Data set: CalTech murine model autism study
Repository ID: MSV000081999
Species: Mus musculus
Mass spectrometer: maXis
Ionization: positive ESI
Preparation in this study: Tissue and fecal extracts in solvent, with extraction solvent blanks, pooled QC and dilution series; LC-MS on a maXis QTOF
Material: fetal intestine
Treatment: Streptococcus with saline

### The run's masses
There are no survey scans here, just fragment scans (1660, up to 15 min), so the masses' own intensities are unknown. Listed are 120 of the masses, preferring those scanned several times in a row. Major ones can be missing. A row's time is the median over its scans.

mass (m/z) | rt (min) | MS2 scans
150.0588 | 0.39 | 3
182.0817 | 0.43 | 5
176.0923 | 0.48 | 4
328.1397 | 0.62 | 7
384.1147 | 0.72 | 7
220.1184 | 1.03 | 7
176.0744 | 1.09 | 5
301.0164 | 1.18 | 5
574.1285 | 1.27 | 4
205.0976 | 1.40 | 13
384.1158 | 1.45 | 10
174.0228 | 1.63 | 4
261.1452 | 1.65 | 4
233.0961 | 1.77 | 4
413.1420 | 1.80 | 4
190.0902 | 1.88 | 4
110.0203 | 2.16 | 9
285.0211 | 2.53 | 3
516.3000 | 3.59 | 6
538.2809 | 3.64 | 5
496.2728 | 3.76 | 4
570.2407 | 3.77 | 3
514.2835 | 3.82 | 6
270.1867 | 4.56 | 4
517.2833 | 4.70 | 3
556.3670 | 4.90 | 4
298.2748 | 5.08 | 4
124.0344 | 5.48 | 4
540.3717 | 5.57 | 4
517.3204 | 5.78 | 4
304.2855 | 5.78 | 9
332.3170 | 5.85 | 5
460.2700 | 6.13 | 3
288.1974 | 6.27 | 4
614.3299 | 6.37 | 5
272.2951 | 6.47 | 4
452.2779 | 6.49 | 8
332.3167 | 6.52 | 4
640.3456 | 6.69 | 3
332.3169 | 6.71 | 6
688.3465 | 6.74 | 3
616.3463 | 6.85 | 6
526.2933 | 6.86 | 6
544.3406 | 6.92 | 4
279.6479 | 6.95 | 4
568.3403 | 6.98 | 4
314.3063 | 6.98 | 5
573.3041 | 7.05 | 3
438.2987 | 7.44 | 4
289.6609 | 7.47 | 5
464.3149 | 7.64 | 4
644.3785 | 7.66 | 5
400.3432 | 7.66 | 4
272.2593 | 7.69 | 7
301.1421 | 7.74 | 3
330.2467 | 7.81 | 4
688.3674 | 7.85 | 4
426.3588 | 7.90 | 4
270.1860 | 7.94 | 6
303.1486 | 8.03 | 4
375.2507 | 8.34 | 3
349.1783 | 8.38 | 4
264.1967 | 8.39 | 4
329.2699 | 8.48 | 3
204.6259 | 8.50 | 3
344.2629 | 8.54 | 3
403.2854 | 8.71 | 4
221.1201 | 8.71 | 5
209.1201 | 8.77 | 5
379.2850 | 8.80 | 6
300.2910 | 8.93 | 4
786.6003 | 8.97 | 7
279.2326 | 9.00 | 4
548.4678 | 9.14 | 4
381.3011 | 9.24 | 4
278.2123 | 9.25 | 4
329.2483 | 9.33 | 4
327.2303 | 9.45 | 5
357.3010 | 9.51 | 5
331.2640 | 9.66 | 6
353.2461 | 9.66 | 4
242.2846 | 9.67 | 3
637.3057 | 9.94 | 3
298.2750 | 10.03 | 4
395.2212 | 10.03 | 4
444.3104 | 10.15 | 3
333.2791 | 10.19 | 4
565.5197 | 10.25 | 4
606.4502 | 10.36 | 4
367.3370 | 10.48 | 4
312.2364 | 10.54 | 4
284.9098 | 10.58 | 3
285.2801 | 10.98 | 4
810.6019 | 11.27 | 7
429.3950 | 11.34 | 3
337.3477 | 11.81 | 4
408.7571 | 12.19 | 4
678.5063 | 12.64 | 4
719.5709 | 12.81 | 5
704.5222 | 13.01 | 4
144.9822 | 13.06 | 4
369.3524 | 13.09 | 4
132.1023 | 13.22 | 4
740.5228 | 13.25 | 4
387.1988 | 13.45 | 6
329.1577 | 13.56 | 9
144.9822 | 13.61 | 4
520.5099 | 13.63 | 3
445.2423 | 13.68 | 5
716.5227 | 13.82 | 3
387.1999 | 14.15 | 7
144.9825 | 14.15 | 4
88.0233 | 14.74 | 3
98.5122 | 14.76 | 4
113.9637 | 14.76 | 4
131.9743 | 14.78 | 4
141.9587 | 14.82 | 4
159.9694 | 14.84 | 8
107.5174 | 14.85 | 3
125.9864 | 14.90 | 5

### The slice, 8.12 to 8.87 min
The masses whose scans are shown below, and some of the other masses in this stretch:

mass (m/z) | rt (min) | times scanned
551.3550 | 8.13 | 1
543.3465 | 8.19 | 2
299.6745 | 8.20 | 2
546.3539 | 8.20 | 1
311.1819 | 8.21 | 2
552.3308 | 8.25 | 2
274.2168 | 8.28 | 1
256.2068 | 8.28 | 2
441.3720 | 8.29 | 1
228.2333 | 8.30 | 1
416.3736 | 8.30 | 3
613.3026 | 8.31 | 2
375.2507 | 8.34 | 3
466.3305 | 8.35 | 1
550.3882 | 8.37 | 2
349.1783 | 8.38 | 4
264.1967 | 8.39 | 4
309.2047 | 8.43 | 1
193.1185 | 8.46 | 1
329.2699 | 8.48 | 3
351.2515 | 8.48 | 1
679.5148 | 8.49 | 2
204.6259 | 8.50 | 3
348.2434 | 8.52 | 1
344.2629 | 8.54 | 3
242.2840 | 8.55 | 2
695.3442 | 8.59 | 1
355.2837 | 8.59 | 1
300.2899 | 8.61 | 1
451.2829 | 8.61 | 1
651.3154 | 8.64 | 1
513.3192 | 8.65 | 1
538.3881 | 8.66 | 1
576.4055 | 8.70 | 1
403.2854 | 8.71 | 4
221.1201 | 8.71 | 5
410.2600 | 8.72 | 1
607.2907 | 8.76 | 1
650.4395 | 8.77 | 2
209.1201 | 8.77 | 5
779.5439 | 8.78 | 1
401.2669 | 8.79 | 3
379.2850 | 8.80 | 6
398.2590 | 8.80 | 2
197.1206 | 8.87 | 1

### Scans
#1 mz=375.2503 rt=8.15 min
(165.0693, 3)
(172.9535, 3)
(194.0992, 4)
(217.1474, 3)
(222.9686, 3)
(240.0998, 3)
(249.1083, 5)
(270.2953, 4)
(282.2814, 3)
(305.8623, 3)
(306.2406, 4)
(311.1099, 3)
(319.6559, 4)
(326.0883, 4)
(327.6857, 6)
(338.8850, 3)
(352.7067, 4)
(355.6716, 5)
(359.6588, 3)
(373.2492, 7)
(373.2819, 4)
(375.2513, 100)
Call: Ion formula probably C21H36NaO4+. This scan alone may not settle the call.

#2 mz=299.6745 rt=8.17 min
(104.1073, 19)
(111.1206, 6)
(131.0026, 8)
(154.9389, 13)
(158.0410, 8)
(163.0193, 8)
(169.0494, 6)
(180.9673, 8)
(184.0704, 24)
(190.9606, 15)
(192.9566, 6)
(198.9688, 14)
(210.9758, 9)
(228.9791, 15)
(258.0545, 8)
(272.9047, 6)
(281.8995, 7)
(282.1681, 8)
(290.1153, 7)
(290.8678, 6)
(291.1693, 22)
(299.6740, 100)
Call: No confident formula. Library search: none.

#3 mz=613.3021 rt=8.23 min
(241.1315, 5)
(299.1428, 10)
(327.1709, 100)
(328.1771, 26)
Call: Ion formula probably C35H41N4O6+. Class: Tetrapyrroles and derivatives.
Peaks:
  327.1709 C19H23N2O3+
  299.1428 C22H19O+

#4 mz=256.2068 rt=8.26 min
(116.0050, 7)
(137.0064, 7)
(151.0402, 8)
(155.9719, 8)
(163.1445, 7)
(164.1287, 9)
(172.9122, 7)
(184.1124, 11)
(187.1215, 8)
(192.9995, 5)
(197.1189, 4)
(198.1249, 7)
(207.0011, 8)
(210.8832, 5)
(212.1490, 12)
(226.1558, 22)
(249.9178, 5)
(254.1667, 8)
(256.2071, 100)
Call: No confident formula. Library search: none.

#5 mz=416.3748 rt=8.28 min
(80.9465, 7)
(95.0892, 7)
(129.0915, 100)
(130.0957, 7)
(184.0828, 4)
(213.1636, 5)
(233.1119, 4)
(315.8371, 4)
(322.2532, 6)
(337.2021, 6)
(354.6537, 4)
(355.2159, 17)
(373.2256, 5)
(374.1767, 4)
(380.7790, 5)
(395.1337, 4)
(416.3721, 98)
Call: Low-mass fragments fit 129.0915 C7H13O2+. Tentative formulas, best first: C24H50NO4+ 0.10. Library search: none.

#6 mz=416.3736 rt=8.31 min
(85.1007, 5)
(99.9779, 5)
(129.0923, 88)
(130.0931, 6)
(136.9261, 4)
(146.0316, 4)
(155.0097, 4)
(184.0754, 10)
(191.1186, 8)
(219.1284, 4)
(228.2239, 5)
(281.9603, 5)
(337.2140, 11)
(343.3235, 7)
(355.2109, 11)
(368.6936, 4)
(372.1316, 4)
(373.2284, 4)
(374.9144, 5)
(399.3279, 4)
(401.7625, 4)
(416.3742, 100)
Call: Ion formula probably C24H50NO4+. Class: Fatty Acyls.
Peaks:
  416.3742 precursor
  129.0923 C7H13O2+
  85.1007 C6H13+
Structure candidates for C24H46O4 [M+NH4]+, most likely first:
  Dilauroyl peroxide, CCCCCCCCCCCC(=O)OOC(=O)CCCCCCCCCCC 0.46
  something else 0.54

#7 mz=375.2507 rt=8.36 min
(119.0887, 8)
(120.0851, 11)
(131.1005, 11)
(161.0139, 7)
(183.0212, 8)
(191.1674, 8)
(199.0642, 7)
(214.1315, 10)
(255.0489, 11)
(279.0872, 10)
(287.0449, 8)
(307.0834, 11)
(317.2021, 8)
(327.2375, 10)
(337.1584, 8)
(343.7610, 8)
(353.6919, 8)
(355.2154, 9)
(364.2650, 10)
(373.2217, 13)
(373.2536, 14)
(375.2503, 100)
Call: Ion formula probably C21H36NaO4+. This scan alone may not settle the call.

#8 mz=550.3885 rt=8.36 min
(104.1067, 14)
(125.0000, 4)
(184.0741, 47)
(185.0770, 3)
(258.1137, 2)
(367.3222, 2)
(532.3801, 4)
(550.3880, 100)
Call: Fragments are those of a lysophosphatidylcholine. Mass fits LPC 20:1, C28H56NO7P, as [M+H]+. The chain is known only by its carbons and double bonds.
Peaks:
  550.3880 precursor
  532.3801 C28H55NO6P+ (H2O lost)
  367.3222 C23H43O3+
  184.0741 C5H15NO4P+
  125.0000 C2H6O4P+
  104.1067 C5H14NO+

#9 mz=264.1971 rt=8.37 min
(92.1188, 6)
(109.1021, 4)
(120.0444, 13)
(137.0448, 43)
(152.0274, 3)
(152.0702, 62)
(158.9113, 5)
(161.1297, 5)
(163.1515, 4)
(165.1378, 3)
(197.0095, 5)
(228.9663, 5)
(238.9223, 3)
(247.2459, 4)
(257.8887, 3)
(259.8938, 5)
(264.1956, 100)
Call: Ion formula probably C16H26NO2+. May be an in-source fragment.
Peaks:
  264.1956 precursor
  152.0702 C8H10NO2+
  120.0444 C7H6NO+
  109.1021 C8H13+

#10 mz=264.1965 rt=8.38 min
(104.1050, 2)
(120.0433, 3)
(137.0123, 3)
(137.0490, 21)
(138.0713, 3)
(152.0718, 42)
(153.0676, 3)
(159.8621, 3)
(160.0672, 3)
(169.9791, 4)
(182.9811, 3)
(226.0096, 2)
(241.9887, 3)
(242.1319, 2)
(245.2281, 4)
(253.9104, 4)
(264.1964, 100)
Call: Ion formula probably C16H26NO2+. May be an in-source fragment.
Peaks:
  264.1964 precursor
  152.0718 C8H10NO2+

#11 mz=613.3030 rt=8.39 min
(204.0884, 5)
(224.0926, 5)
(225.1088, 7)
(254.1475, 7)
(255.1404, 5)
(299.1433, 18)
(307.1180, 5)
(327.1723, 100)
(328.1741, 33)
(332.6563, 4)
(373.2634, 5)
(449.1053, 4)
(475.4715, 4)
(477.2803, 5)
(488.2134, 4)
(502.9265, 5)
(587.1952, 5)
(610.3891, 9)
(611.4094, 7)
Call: Ion formula probably C35H41N4O6+.
Peaks:
  373.2634 C26H33N2+
  327.1723 C19H23N2O3+
  307.1180 C16H19O6+
  299.1433 C22H19O+
  225.1088 C7H17N2O6+
  224.0926 C11H14NO4+

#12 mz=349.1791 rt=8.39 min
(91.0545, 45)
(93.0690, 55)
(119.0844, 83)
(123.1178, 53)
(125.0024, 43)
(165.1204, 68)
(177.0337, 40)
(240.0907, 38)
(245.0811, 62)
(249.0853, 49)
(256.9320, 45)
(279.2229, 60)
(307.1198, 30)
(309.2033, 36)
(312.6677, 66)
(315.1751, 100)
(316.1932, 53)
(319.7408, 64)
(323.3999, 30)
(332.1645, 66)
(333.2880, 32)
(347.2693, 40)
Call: Low-mass fragments fit 123.1178 C9H15+, 91.0545 C7H7+. No confident formula. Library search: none.

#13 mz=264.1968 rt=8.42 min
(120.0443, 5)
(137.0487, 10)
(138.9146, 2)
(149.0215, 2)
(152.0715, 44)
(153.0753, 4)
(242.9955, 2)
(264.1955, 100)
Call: Ion formula probably C16H26NO2+. May be an in-source fragment.
Peaks:
  264.1955 precursor
  152.0715 C8H10NO2+
  120.0443 C7H6NO+

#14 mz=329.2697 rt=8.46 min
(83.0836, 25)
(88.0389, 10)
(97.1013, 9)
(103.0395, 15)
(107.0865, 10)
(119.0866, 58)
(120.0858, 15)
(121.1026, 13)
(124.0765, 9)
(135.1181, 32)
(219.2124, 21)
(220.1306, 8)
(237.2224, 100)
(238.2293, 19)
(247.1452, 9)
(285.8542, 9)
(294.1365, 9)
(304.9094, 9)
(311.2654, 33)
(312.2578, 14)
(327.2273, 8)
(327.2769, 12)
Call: The ion is C19H37O4+.
Peaks:
  237.2224 C16H29O+ (C3H8O3 lost)
  135.1181 C10H15+
  119.0866 C9H11+
  107.0865 C8H11+
  103.0395 C4H7O3+
  97.1013 C7H13+

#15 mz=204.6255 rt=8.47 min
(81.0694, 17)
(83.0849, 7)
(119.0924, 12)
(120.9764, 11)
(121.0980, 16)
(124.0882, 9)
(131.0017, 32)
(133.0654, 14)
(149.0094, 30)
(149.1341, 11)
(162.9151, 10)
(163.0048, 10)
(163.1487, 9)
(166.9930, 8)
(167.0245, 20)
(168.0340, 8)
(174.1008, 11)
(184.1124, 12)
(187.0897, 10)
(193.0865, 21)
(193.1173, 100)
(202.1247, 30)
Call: No confident formula. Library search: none.

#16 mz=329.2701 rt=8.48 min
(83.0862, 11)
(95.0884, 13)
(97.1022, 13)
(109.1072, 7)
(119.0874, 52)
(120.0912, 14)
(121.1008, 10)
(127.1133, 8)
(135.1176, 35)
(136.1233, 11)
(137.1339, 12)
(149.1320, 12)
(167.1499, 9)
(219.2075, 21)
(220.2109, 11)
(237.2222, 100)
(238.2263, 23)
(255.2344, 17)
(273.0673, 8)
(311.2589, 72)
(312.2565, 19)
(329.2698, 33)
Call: A weak lead: MG 16:1, C19H36O4, [M+H]+. This scan alone may not settle the call.
Peaks:
  329.2698 precursor
  311.2589 C19H35O3+ (H2O lost)
  237.2222 C16H29O+ (C3H8O3 lost)
  149.1320 C11H17+
  135.1176 C10H15+
  121.1008 C9H13+
  97.1022 C7H13+
  83.0862 C6H11+

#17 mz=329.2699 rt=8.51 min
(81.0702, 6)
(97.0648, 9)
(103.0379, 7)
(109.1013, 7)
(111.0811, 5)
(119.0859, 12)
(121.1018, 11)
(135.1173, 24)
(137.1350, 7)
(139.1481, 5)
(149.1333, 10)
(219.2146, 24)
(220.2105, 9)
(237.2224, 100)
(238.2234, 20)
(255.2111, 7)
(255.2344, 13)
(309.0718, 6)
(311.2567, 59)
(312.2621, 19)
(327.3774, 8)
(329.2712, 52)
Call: A weak lead: MG 16:1, C19H36O4, [M+H]+. This scan alone may not settle the call.
Peaks:
  329.2712 precursor
  237.2224 C16H29O+ (C3H8O3 lost)
  149.1333 C11H17+
  139.1481 C10H19+
  135.1173 C10H15+
  121.1018 C9H13+
  119.0859 C9H11+
  111.0811 C7H11O+
  109.1013 C8H13+
  97.0648 C6H9O+
  81.0702 C6H9+

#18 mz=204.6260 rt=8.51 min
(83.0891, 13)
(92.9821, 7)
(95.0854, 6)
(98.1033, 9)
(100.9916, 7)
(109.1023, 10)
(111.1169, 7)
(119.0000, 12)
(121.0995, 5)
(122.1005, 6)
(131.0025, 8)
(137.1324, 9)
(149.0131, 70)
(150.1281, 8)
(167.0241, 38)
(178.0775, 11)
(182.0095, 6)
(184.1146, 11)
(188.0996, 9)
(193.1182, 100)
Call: No confident formula. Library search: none.

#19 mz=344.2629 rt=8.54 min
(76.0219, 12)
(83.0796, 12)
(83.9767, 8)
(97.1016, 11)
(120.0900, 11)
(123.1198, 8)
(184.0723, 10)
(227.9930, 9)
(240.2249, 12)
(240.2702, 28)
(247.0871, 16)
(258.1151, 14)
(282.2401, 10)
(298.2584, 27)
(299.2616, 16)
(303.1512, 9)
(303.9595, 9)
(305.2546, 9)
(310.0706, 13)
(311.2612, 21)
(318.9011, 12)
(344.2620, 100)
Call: Neutral losses: CH2O2 to 298.2584. Low-mass fragments fit 97.1016 C7H13+. No confident formula. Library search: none.

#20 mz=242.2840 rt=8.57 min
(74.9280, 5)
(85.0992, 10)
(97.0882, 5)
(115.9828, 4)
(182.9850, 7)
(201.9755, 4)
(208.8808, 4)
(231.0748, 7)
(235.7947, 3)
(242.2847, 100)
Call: Ion formula probably C16H36N+.

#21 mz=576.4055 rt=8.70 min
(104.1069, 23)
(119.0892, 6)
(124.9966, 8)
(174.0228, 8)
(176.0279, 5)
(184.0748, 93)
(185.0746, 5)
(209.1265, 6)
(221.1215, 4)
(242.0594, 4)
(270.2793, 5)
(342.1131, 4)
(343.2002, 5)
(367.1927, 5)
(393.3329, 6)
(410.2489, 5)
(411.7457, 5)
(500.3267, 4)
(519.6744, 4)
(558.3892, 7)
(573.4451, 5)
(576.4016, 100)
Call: lysophosphatidylcholine; LPC 22:2; C30H58NO7P; [M+H]+.
Peaks:
  576.4016 precursor
  270.2793 C17H36NO+
  242.0594 C10H13NO4P+
  184.0748 C5H15NO4P+
  104.1069 C5H14NO+

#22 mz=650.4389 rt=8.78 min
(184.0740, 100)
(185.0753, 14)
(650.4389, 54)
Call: The ion is C33H65NO9P+. Class: Glycerophospholipids.
Peaks:
  650.4389 precursor
  184.0740 C5H15NO4P+

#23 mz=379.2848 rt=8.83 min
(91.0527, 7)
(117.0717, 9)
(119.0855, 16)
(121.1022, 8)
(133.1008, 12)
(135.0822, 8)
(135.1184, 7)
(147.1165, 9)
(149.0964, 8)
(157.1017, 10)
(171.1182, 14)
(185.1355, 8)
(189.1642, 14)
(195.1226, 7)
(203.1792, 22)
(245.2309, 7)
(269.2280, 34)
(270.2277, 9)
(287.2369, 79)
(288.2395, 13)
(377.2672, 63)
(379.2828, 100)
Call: Low-mass fragments fit 157.1017 C12H13+, 147.1165 C11H15+, 133.1008 C10H13+, 121.1022 C9H13+, 119.0855 C9H11+. No confident formula. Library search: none.

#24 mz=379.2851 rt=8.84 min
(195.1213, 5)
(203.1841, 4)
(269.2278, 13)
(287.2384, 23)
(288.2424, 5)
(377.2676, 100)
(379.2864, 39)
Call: The ion is C23H39O4+.

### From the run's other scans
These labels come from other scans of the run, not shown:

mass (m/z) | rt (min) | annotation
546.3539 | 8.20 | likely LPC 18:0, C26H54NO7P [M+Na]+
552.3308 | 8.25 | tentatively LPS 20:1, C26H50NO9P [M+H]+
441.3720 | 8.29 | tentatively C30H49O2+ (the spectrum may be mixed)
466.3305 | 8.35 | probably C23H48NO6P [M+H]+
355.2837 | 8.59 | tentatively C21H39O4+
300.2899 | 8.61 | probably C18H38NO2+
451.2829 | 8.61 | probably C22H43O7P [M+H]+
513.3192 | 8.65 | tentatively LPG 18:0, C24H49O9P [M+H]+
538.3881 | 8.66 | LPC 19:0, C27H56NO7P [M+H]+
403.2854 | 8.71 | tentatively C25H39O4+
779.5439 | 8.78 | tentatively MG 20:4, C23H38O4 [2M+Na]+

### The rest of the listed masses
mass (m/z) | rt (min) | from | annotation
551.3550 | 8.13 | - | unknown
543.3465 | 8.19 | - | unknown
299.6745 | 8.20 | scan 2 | unknown
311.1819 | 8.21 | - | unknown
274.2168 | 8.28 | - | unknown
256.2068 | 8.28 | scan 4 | unknown
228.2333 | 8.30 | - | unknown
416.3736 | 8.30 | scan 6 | tentatively C24H50NO4+
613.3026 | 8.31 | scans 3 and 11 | tentatively C35H41N4O6+
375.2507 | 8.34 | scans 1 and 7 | tentatively C21H36NaO4+
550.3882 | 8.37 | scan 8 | LPC 20:1, C28H56NO7P [M+H]+
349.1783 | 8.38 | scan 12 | unknown
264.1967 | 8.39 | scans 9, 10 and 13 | tentatively C16H26NO2+
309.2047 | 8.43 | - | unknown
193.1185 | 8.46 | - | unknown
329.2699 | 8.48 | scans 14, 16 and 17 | tentatively MG 16:1, C19H36O4 [M+H]+
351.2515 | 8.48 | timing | probably [M+Na]+ of the molecule that gives 329.2699 (tentatively MG 16:1)
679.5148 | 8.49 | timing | probably [2M+Na]+ of the molecule that gives 329.2699 (tentatively MG 16:1)
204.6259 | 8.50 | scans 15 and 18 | unknown
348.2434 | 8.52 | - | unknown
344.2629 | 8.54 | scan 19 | unknown
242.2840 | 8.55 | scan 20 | tentatively C16H36N+
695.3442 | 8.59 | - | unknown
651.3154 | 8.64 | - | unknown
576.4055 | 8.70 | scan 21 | LPC 22:2, C30H58NO7P [M+H]+
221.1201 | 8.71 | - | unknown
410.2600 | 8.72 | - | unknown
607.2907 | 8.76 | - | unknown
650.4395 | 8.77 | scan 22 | C33H65NO9P+
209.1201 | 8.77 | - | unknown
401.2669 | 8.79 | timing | probably [M+Na]+ of the molecule that gives 779.5439 (tentatively MG 20:4)
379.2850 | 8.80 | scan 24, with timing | probably [M+H]+ of the molecule that gives 779.5439 (tentatively MG 20:4)
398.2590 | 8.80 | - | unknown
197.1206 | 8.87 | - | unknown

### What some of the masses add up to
- At 8.48 min, 3 masses probably come from one molecule, tentatively MG 16:1 (C19H36O4): 329.2699 [M+H]+, 351.2515 [M+Na]+ and 679.5148 [2M+Na]+.
- At 8.78 min, 3 masses probably come from one molecule, tentatively MG 20:4 (C23H38O4): 779.5439 [2M+Na]+, 379.2850 [M+H]+ and 401.2669 [M+Na]+.